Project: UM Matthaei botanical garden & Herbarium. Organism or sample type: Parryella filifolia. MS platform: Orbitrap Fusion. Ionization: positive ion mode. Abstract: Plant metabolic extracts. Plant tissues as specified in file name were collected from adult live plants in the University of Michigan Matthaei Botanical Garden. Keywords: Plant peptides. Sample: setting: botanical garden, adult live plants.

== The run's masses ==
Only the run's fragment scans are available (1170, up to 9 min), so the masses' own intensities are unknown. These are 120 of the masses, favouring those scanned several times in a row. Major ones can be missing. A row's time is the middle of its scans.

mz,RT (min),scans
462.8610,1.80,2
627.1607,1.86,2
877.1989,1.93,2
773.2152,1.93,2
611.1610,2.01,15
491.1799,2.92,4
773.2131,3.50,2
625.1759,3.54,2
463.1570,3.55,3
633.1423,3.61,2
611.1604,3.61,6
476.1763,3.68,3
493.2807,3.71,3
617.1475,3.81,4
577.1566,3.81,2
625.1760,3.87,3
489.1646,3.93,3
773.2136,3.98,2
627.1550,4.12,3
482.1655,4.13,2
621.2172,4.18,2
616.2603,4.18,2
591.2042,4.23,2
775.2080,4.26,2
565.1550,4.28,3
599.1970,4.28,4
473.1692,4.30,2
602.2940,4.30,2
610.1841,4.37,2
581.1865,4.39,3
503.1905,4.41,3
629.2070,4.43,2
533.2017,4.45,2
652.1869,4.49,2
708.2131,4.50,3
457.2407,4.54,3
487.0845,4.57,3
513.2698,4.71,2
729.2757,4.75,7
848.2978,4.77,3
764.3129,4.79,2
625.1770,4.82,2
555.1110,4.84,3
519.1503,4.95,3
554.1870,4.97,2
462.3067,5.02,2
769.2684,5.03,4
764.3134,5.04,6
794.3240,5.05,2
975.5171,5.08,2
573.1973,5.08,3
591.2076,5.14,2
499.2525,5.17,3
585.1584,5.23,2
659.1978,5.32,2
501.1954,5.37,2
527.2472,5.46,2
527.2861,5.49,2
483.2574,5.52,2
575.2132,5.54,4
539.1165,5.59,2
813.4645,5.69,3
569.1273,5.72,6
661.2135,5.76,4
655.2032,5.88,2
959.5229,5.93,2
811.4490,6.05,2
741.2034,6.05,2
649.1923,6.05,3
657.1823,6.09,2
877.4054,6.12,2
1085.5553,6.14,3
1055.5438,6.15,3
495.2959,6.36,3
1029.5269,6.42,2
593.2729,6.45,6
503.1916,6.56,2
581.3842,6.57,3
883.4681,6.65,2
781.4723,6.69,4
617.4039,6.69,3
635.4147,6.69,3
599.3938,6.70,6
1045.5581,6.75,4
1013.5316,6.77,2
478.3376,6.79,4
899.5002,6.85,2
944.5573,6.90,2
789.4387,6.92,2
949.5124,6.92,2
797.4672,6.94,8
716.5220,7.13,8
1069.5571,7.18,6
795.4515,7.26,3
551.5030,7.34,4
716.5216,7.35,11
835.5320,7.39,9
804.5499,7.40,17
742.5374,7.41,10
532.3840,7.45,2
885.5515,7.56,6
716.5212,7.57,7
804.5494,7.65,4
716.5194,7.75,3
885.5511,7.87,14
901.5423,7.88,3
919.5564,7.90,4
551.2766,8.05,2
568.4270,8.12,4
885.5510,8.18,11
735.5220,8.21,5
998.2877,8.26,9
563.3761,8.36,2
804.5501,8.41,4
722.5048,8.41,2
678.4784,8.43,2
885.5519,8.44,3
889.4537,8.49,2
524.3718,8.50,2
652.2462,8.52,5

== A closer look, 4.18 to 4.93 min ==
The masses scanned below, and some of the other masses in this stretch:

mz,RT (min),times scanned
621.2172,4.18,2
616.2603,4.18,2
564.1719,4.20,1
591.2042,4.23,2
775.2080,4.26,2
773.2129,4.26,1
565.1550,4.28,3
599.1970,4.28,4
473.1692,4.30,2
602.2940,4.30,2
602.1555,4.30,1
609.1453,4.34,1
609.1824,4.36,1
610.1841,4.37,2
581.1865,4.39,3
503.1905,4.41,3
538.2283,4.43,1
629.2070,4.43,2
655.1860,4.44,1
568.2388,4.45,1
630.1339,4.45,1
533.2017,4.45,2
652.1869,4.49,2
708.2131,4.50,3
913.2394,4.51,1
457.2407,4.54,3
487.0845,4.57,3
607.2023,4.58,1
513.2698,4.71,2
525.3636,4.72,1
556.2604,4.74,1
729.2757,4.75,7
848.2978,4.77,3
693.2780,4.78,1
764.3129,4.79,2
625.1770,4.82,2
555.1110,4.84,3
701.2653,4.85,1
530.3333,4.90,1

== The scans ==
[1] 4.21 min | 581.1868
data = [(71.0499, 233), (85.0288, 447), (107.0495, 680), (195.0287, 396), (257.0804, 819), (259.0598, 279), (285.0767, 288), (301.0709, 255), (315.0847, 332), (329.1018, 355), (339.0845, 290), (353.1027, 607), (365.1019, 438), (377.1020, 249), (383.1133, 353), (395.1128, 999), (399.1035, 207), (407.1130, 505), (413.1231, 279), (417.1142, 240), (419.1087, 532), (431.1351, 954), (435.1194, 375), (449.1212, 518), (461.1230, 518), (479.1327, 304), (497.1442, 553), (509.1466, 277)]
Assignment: C27H33O14+; most likely C27H32O14 as [M+H]+. No structure assigned. Confidence 0.77.
Peak formulas, by exact mass:
- 71.0499 C4H7O+
- 85.0288 C4H5O2+
- 107.0495 C7H7O+
- 195.0287 C9H7O5+
- 257.0804 C15H13O4+
- 259.0598 C14H11O5+
- 285.0767 C16H13O5+
- 301.0709 C16H13O6+
- 329.1018 C18H17O6+
- 353.1027 C20H17O6+
- 383.1133 C21H19O7+
- 413.1231 C22H21O8+
- 431.1351 C22H23O9+
- 449.1212 C25H21O8+
- 461.1230 C26H21O8+
- 479.1327 C26H23O9+
- 497.1442 C26H25O10+
- 509.1466 C27H25O10+
Candidates for C27H34O15 [M+H-H2O]+, with the chance of each:
- 10% Phloretin + C-Hex, C-Hex, O=C(CCc1ccc(O)cc1)c1c(O)c(C2OC(CO)C(O)C(O)C2O)c(O)c(C2OC(CO)C(O)C(O)C2O)c1O
- 90% something else

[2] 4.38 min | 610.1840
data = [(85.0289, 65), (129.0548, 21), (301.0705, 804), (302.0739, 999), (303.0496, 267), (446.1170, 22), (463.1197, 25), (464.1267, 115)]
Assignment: C28H33O15+; most likely C28H32O15 as [M+H]+. No structure assigned. What was isolated is the M+1 isotope of that ion. Confidence 0.77.

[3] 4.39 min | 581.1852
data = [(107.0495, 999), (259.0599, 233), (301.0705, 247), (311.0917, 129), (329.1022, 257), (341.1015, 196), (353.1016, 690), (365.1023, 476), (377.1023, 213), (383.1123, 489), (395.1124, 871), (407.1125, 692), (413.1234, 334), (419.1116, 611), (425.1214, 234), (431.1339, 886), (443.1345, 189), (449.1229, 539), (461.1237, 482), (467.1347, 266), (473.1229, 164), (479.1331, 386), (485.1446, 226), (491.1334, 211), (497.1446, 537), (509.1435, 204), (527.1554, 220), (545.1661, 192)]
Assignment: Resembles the [M+H-H2O]+ spectrum of 1-[2,4,6-Trihydroxy-3,5-bis(beta-D-glucopyranosyl)phenyl]-3-phenyl-1-propanone (O=C(CCc1ccccc1)c1c(O)c(C2OC(CO)C(O)C(O)C2O)c(O)c(C2OC(CO)C(O)C(O)C2O)c1O, m/z 565.1916); the precursor differs by +O. That gives C27H33O14+. Probably an extra oxygen (hydroxylated or oxidized form); the site is not known. The formula is firmer than the structure.
Peak formulas, by exact mass:
- 107.0495 C7H7O+
- 311.0917 C18H15O5+
- 329.1022 C18H17O6+
- 341.1015 C19H17O6+
- 353.1016 C20H17O6+
- 383.1123 C21H19O7+
- 413.1234 C22H21O8+
- 419.1116 C24H19O7+
- 431.1339 C22H23O9+
- 443.1345 C23H23O9+
- 449.1229 C25H21O8+
- 461.1237 C26H21O8+
- 467.1347 C25H23O9+
- 479.1331 C26H23O9+
- 485.1446 C25H25O10+
- 491.1334 C27H23O9+
- 497.1446 C26H25O10+
- 509.1435 C27H25O10+
- 545.1661 C27H29O12+

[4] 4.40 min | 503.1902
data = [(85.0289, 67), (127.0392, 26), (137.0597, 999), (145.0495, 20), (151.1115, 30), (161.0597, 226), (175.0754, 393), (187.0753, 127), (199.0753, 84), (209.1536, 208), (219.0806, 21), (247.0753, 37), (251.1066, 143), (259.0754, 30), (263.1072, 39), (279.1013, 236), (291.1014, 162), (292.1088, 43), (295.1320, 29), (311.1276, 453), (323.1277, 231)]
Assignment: Ion formula C26H31O10+; adduct and structure open. Confidence 1.00.
Peak formulas, by exact mass:
- 85.0289 C4H5O2+
- 137.0597 C8H9O2+
- 161.0597 C10H9O2+
- 175.0754 C11H11O2+
- 187.0753 C12H11O2+
- 199.0753 C13H11O2+
- 209.1536 C13H21O2+
- 251.1066 C17H15O2+
- 279.1013 C18H15O3+
- 291.1014 C19H15O3+
- 311.1276 C19H19O4+
- 323.1277 C20H19O4+

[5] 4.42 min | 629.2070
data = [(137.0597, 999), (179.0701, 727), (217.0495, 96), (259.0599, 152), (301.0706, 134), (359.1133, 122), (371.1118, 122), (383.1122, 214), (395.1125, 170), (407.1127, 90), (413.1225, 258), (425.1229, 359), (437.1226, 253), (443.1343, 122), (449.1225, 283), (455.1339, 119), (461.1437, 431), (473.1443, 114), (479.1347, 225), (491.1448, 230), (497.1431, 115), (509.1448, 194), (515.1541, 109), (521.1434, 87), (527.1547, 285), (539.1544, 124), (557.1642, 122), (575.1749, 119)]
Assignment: Tentatively COc1ccc(CCC(=O)c2c(O)c(C3OC(CO)C(O)C(O)C3O)c(O)c(C3OC(CO)C(O)C(O)C3O)c2O)cc1O or a related isomer (C28H36O16, [M+H]+). Confidence 0.52. Class: Linear 1,3-diarylpropanoids.
Peak formulas, by exact mass:
- 137.0597 C8H9O2+
- 179.0701 C10H11O3+
- 217.0495 C12H9O4+
- 259.0599 C14H11O5+
- 301.0706 C16H13O6+
- 359.1133 C19H19O7+
- 371.1118 C20H19O7+
- 449.1225 C25H21O8+
- 461.1437 C23H25O10+
- 479.1347 C26H23O9+
- 497.1431 C26H25O10+
- 509.1448 C27H25O10+
- 515.1541 C26H27O11+
- 527.1547 C27H27O11+
- 539.1544 C28H27O11+
- 557.1642 C28H29O12+
- 575.1749 C28H31O13+
Candidates for C28H36O16 [M+H]+, with the chance of each:
- 12% COc1ccc(CCC(=O)c2c(O)c(C3OC(CO)C(O)C(O)C3O)c(O)c(C3OC(CO)C(O)C(O)C3O)c2O)cc1O
- 4% COc1cc(CCC(=O)c2c(O)c(C3OC(CO)C(O)C(O)C3O)c(O)c(C3OC(CO)C(O)C(O)C3O)c2O)ccc1O (in silico)
- 84% something else

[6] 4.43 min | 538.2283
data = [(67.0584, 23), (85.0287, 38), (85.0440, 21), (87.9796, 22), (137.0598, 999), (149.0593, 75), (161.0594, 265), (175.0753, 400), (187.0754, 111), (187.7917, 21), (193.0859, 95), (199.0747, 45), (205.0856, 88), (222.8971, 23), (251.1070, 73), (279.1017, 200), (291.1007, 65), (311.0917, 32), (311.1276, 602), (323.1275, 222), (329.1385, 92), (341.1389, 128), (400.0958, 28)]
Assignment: Tentatively COc1cc(C2Oc3c(OC)cc(C=CCO)cc3C2COC2OC(CO)C(O)C(O)C2O)ccc1O or a related isomer (C26H32O11, [M+NH4]+). Confidence 0.51. Class: 2-arylbenzofuran flavonoids.
Peak formulas, by exact mass:
- 137.0598 C8H9O2+
- 149.0593 C9H9O2+
- 161.0594 C10H9O2+
- 175.0753 C11H11O2+
- 187.0754 C12H11O2+
- 193.0859 C11H13O3+
- 199.0747 C13H11O2+
- 205.0856 C12H13O3+
- 251.1070 C17H15O2+
- 279.1017 C18H15O3+
- 291.1007 C19H15O3+
- 311.1276 C19H19O4+
- 329.1385 C19H21O5+
- 341.1389 C20H21O5+

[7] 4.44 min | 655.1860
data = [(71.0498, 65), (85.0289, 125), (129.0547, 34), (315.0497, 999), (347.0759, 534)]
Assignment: Ion formula C29H35O17+; adduct and structure open. Confidence 1.00.
Peak formulas, by exact mass:
- 71.0498 C4H7O+
- 85.0289 C4H5O2+
- 315.0497 C16H11O7+
- 347.0759 C17H15O8+

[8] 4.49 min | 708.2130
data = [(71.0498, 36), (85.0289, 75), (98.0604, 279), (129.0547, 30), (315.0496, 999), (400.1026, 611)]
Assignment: C32H38NO17+; most likely C32H37NO17 as [M+H]+. No structure assigned. Confidence 0.95.
Peak formulas, by exact mass:
- 85.0289 C4H5O2+
- 98.0604 C5H8NO+
- 315.0496 C16H11O7+
- 400.1026 C20H18NO8+

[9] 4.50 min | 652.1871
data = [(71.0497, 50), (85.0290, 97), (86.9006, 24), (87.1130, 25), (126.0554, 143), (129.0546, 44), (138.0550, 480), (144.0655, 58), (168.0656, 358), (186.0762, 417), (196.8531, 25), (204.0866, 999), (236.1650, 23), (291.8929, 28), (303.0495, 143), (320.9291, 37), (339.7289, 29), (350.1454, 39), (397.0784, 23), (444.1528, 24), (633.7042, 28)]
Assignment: C29H34NO16+; most likely C29H33NO16 as [M+H]+. No structure assigned. Confidence 0.97. Class: Flavonoids.
Peak formulas, by exact mass:
- 71.0497 C4H7O+
- 85.0290 C4H5O2+
- 126.0554 C6H8NO2+
- 129.0546 C6H9O3+
- 138.0550 C7H8NO2+
- 144.0655 C6H10NO3+
- 168.0656 C8H10NO3+
- 186.0762 C8H12NO4+
- 204.0866 C8H14NO5+
- 303.0495 C15H11O7+

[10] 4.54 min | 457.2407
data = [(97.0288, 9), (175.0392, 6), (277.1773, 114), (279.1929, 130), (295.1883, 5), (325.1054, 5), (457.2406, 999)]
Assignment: C21H38NaO9+; most likely C21H38O9 as [M+Na]+. No structure assigned. Confidence 0.95.
Peak formulas, by exact mass:
- 97.0288 C5H5O2+
- 175.0392 C10H7O3+
- 277.1773 C15H26NaO3+
- 279.1929 C15H28NaO3+
- 295.1883 C15H28NaO4+
- 457.2406 C21H38NaO9+ (precursor)

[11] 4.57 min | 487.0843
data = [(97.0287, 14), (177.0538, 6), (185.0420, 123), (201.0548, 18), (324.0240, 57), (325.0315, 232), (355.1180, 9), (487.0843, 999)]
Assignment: Tentatively Hyperoside, O=c1c(OC2OC(CO)C(O)C(O)C2O)c(-c2ccc(O)c(O)c2)oc2cc(O)cc(O)c12 or a related isomer (C21H20O12, [M+Na]+). Confidence 0.64. Class: Flavonoids.
Peak formulas, by exact mass:
- 97.0287 C5H5O2+
- 185.0420 C6H10NaO5+
- 201.0548 C12H9O3+
- 324.0240 C15H9NaO7+•
- 325.0315 C15H10NaO7+
- 487.0843 C21H20NaO12+ (precursor)

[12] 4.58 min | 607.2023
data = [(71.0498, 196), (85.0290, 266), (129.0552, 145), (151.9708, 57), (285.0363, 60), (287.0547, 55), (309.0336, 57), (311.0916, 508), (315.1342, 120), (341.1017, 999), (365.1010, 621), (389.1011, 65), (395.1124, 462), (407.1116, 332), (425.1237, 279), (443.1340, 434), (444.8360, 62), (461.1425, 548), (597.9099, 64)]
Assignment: Formula C29H34O14, ion [M+H]+. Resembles embinin (COc1ccc(-c2cc(=O)c3c(O)c(C4OC(CO)C(O)C(O)C4OC4OC(C)C(O)C(O)C4O)c(OC)cc3o2)cc1) but not peak for peak; possibly an isomer. Compound class: Flavonoids.
Peak formulas, by exact mass:
- 71.0498 C4H7O+
- 85.0290 C4H5O2+
- 129.0552 C6H9O3+
- 311.0916 C18H15O5+
- 341.1017 C19H17O6+
- 365.1010 C21H17O6+
- 395.1124 C22H19O7+
- 425.1237 C23H21O8+
- 443.1340 C23H23O9+

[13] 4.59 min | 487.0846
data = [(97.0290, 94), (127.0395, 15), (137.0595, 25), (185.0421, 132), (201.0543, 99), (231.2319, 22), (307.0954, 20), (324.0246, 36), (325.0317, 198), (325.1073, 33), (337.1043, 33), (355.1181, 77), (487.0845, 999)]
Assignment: Tentatively Isoquercitroside, O=c1c(OC2OC(C(O)CO)C(O)C2O)c(-c2ccc(O)c(O)c2)oc2cc(O)cc(O)c12 or a related isomer (C21H20O12, [M+Na]+). A better scan would help confirm this. Confidence 0.57.
Peak formulas, by exact mass:
- 97.0290 C5H5O2+
- 127.0395 C6H7O3+
- 137.0595 C8H9O2+
- 185.0421 C6H10NaO5+
- 201.0543 C12H9O3+
- 324.0246 C15H9NaO7+•
- 325.0317 C15H10NaO7+
- 325.1073 C19H17O5+
- 337.1043 C18H18NaO5+
- 487.0845 C21H20NaO12+ (precursor)
Candidates for C21H20O12 [M+Na]+, with the chance of each:
- 40% Isoquercitroside, O=c1c(OC2OC(C(O)CO)C(O)C2O)c(-c2ccc(O)c(O)c2)oc2cc(O)cc(O)c12
- 4% O=c1c(OC2OC(CO)C(O)C(O)C2O)c(-c2ccc(O)c(O)c2)oc2c(O)ccc(O)c12
- 3% O=c1c(OC2OC(O)C(O)C(O)C2CO)c(-c2ccc(O)c(O)c2)oc2cc(O)cc(O)c12
- 3% O=c1c(OC2OC(C(O)CO)C(O)C2O)c(-c2ccc(O)cc2)oc2c(O)c(O)cc(O)c12
- 3% O=c1c(OC2OC(CO)C(O)C(O)C2O)c(-c2ccc(O)c(O)c2)oc2ccc(O)c(O)c12
- 47% something else

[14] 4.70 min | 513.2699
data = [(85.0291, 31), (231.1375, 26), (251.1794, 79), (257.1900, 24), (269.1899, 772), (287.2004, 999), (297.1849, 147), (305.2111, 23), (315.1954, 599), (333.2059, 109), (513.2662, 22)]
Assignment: Ion formula C26H41O10+; adduct and structure open. Confidence 0.99. Class: Prenol lipids.
Peak formulas, by exact mass:
- 251.1794 C19H23+
- 269.1899 C19H25O+
- 287.2004 C19H27O2+
- 315.1954 C20H27O3+
- 333.2059 C20H29O4+
- 513.2662 C26H41O10+ (precursor)

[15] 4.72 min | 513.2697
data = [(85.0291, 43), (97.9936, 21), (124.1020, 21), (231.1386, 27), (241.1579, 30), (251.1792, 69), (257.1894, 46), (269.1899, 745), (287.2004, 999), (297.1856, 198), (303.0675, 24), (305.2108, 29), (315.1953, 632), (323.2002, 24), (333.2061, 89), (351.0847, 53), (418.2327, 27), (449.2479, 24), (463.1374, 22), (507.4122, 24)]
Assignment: C26H41O10+; most likely C26H40O10 as [M+H]+. No structure assigned. Confidence 0.86. Class: Prenol lipids.
Peak formulas, by exact mass:
- 85.0291 C4H5O2+
- 251.1792 C19H23+
- 257.1894 C18H25O+
- 269.1899 C19H25O+
- 287.2004 C19H27O2+
- 315.1953 C20H27O3+
- 333.2061 C20H29O4+

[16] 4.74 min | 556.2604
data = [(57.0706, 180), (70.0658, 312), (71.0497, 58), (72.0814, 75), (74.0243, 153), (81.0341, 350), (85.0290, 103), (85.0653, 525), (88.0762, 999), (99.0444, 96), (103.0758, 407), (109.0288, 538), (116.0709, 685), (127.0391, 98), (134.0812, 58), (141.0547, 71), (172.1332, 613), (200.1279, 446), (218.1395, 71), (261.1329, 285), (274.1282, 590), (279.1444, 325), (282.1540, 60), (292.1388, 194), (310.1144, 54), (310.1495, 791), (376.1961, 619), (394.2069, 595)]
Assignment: Tentative composition C23H42NO14+. Confidence 0.78.
Peak formulas, by exact mass:
- 57.0706 C4H9+
- 71.0497 C4H7O+
- 81.0341 C5H5O+
- 85.0290 C4H5O2+
- 85.0653 C5H9O+
- 99.0444 C5H7O2+
- 103.0758 C5H11O2+
- 109.0288 C6H5O2+
- 127.0391 C6H7O3+
- 141.0547 C7H9O3+
- 172.1332 C9H18NO2+
- 200.1279 C10H18NO3+
- 218.1395 C10H20NO4+
- 261.1329 C12H21O6+
- 274.1282 C12H20NO6+
- 279.1444 C12H23O7+
- 282.1540 C11H24NO7+
- 292.1388 C12H22NO7+
- 310.1144 C11H20NO9+
- 310.1495 C12H24NO8+
- 376.1961 C17H30NO8+
- 394.2069 C17H32NO9+

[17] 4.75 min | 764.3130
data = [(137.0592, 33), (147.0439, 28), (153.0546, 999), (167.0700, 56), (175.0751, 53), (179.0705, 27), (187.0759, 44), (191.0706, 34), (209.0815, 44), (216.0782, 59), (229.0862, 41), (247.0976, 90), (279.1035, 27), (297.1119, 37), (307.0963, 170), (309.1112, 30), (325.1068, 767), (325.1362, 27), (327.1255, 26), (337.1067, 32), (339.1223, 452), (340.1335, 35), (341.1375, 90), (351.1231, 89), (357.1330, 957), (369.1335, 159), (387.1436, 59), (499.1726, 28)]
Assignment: Tentatively COc1cc(C(O)C(CO)Oc2c(OC)cc(C3Oc4c(OC)cc(C=CCO)cc4C3COC3OC(CO)C(O)C(O)C3O)cc2OC)ccc1O or a related isomer (C37H46O16, [M+NH4]+). Confidence 0.50. Class: 2-arylbenzofuran flavonoids.
Peak formulas, by exact mass:
- 153.0546 C8H9O3+
- 167.0700 C9H11O3+
- 175.0751 C11H11O2+
- 187.0759 C12H11O2+
- 209.0815 C11H13O4+
- 229.0862 C14H13O3+
- 247.0976 C14H15O4+
- 307.0963 C19H15O4+
- 325.1068 C19H17O5+
- 339.1223 C20H19O5+
- 341.1375 C20H21O5+
- 351.1231 C21H19O5+
- 357.1330 C20H21O6+
- 369.1335 C21H21O6+
- 387.1436 C21H23O7+
Candidates for C37H46O16 [M+NH4]+, with the chance of each:
- 13% COc1cc(C(O)C(CO)Oc2c(OC)cc(C3Oc4c(OC)cc(C=CCO)cc4C3COC3OC(CO)C(O)C(O)C3O)cc2OC)ccc1O
- 3% COc1cc(C(O)C(CO)Oc2c(OC)cc(C3Oc4c(OC)cc(C=CCO)cc4C3CO)cc2OC)ccc1OC1OC(CO)C(O)C(O)C1O (in silico)
- 84% something else

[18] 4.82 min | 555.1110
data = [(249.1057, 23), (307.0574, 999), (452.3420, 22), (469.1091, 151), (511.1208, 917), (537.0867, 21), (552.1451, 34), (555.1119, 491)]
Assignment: Tentatively Biochanin A 7-(6-malonylglucoside), COc1ccc(-c2coc3cc(OC4OC(COC(=O)CC(=O)O)C(O)C(O)C4O)cc(O)c3c2=O)cc1 or a related isomer (C25H24O13, [M+Na]+). Confidence 0.70.
Peak formulas, by exact mass:
- 307.0574 C16H12NaO5+
- 469.1091 C22H22NaO10+
- 511.1208 C24H24NaO11+
- 555.1119 C25H24NaO13+ (precursor)
Candidates for C25H24O13 [M+Na]+, with the chance of each:
- 7% Biochanin A 7-(6-malonylglucoside), COc1ccc(-c2coc3cc(OC4OC(COC(=O)CC(=O)O)C(O)C(O)C4O)cc(O)c3c2=O)cc1
- 7% COc1ccc(-c2cc(=O)c3c(O)cc(OC4OC(COC(=O)CC(=O)O)C(O)C(O)C4O)cc3o2)cc1
- 86% something else

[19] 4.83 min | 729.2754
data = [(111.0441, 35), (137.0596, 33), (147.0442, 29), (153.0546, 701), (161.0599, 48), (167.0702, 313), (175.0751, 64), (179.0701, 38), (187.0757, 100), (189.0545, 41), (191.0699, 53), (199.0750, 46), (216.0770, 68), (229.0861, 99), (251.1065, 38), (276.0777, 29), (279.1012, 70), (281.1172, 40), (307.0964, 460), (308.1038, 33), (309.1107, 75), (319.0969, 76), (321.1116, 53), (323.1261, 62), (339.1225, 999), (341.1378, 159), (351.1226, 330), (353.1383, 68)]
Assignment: Comes out with scan 17, and the two masses fit one molecule, C37H46O16, as [M+NH4]+ there and [M+H-H2O]+ here. The ion is then C37H45O15+.
Peak formulas, by exact mass:
- 153.0546 C8H9O3+
- 161.0599 C10H9O2+
- 167.0702 C9H11O3+
- 175.0751 C11H11O2+
- 187.0757 C12H11O2+
- 189.0545 C11H9O3+
- 191.0699 C11H11O3+
- 199.0750 C13H11O2+
- 229.0861 C14H13O3+
- 279.1012 C18H15O3+
- 307.0964 C19H15O4+
- 309.1107 C19H17O4+
- 319.0969 C20H15O4+
- 321.1116 C20H17O4+
- 339.1225 C20H19O5+
- 341.1378 C20H21O5+
- 351.1226 C21H19O5+
- 353.1383 C21H21O5+

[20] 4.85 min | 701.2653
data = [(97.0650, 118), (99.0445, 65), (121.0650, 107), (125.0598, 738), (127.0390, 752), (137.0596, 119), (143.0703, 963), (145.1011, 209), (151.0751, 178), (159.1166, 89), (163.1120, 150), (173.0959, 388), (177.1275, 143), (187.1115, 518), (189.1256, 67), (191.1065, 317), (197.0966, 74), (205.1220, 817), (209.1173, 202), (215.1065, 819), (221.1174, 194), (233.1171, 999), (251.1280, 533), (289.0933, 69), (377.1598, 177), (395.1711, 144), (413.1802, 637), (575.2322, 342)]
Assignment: Tentative composition C32H45O17+. Confidence 0.76.
Peak formulas, by exact mass:
- 97.0650 C6H9O+
- 99.0445 C5H7O2+
- 121.0650 C8H9O+
- 125.0598 C7H9O2+
- 127.0390 C6H7O3+
- 137.0596 C8H9O2+
- 143.0703 C7H11O3+
- 145.1011 C11H13+
- 151.0751 C9H11O2+
- 159.1166 C12H15+
- 163.1120 C11H15O+
- 173.0959 C12H13O+
- 177.1275 C12H17O+
- 187.1115 C13H15O+
- 191.1065 C12H15O2+
- 197.0966 C14H13O+
- 205.1220 C13H17O2+
- 209.1173 C12H17O3+
- 215.1065 C14H15O2+
- 221.1174 C13H17O3+
- 233.1171 C14H17O3+
- 251.1280 C14H19O4+
- 289.0933 C12H17O8+
- 377.1598 C20H25O7+
- 395.1711 C20H27O8+
- 413.1802 C20H29O9+
- 575.2322 C26H39O14+

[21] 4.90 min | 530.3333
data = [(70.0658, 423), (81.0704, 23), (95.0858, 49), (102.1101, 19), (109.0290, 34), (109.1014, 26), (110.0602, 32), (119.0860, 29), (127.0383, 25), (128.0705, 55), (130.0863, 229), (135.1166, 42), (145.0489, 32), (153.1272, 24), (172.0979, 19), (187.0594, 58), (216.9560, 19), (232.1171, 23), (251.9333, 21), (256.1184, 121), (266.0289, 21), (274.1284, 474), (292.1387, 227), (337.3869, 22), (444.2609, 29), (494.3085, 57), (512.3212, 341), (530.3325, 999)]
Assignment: Tentative composition C27H48NO9+. Confidence 0.51.
Peak formulas, by exact mass:
- 70.0658 C4H8N+
- 81.0704 C6H9+
- 95.0858 C7H11+
- 109.0290 C6H5O2+
- 109.1014 C8H13+
- 110.0602 C6H8NO+
- 119.0860 C9H11+
- 127.0383 C6H7O3+
- 128.0705 C6H10NO2+
- 130.0863 C6H12NO2+
- 135.1166 C10H15+
- 145.0489 C6H9O4+
- 153.1272 C10H17O+
- 172.0979 C8H14NO3+
- 187.0594 C8H11O5+
- 232.1171 C10H18NO5+
- 256.1184 C12H18NO5+
- 274.1284 C12H20NO6+
- 292.1387 C12H22NO7+
- 444.2609 C22H38NO8+
- 512.3212 C27H46NO8+
- 530.3325 C27H48NO9+ (precursor)

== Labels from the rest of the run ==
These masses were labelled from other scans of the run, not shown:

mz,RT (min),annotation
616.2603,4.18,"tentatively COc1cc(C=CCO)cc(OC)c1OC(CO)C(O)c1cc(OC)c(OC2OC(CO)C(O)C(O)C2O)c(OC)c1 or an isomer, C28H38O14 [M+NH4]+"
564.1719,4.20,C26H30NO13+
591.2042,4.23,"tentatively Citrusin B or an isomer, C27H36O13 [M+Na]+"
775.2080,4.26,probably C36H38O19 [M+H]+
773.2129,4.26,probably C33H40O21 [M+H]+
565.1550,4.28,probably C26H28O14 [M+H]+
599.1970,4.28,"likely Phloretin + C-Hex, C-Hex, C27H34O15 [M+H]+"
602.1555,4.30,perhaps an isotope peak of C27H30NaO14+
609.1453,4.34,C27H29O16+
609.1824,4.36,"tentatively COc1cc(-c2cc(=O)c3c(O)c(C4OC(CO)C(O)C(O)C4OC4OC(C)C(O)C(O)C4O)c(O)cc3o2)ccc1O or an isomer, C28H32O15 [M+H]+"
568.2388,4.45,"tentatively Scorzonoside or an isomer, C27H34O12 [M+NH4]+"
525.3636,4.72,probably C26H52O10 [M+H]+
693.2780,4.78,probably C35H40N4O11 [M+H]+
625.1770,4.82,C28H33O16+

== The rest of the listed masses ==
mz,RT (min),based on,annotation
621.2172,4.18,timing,probably [M+Na]+ of the molecule that gives 616.2603 (C28H38O14)
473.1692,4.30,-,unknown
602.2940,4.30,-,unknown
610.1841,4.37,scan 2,perhaps an isotope peak of C28H33O15+
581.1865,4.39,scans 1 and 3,probably C27H32O14 [M+H]+
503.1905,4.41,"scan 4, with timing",probably [M+H-H2O]+ of the molecule that gives 538.2283 (C26H32O11)
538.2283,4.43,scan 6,"tentatively COc1cc(C2Oc3c(OC)cc(C=CCO)cc3C2COC2OC(CO)C(O)C(O)C2O)ccc1O or an isomer, C26H32O11 [M+NH4]+"
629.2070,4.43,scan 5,"tentatively COc1ccc(CCC(=O)c2c(O)c(C3OC(CO)C(O)C(O)C3O)c(O)c(C3OC(CO)C(O)C(O)C3O)c2O)cc1O or an isomer, C28H36O16 [M+H]+"
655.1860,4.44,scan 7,C29H35O17+
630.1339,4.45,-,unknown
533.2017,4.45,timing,probably [M+H-H2O]+ of the molecule that gives 568.2388 (tentatively Scorzonoside or an isomer)
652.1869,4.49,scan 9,probably C29H33NO16 [M+H]+
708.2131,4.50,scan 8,probably C32H37NO17 [M+H]+
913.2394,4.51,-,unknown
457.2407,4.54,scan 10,probably C21H38O9 [M+Na]+
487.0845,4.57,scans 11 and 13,"tentatively Hyperoside or an isomer, C21H20O12 [M+Na]+"
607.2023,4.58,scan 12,"tentatively embinin or an isomer, C29H34O14 [M+H]+"
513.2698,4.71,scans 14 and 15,probably C26H40O10 [M+H]+
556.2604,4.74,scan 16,tentatively C23H42NO14+
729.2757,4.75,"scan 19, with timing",probably [M+H-H2O]+ of the molecule that gives 764.3129 (C37H46O16)
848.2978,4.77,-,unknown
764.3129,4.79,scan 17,"tentatively COc1cc(C(O)C(CO)Oc2c(OC)cc(C3Oc4c(OC)cc(C=CCO)cc4C3COC3OC(CO)C(O)C(O)C3O)cc2OC)ccc1O or an isomer, C37H46O16 [M+NH4]+"
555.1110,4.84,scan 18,"tentatively Biochanin A 7-(6-malonylglucoside) or an isomer, C25H24O13 [M+Na]+"
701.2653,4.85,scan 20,tentatively C32H45O17+
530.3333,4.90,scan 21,tentatively C27H48NO9+

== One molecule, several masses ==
- At 4.18 min, 2 masses probably come from one molecule, tentatively COc1cc(C=CCO)cc(OC)c1OC(CO)C(O)c1cc(OC)c(OC2OC(CO)C(O)C(O)C2O)c(OC)c1 or an isomer (C28H38O14): 616.2603 [M+NH4]+ and 621.2172 [M+Na]+.
- At 4.43 min, 2 masses probably come from one molecule, tentatively COc1cc(C2Oc3c(OC)cc(C=CCO)cc3C2COC2OC(CO)C(O)C(O)C2O)ccc1O or an isomer (C26H32O11): 538.2283 [M+NH4]+ and 503.1905 [M+H-H2O]+.
- At 4.45 min, 2 masses probably come from one molecule, tentatively Scorzonoside or an isomer (C27H34O12): 568.2388 [M+NH4]+ and 533.2017 [M+H-H2O]+.
- At 4.79 min, 2 masses probably come from one molecule, tentatively COc1cc(C(O)C(CO)Oc2c(OC)cc(C3Oc4c(OC)cc(C=CCO)cc4C3COC3OC(CO)C(O)C(O)C3O)cc2OC)ccc1O or an isomer (C37H46O16): 764.3129 [M+NH4]+ and 729.2757 [M+H-H2O]+.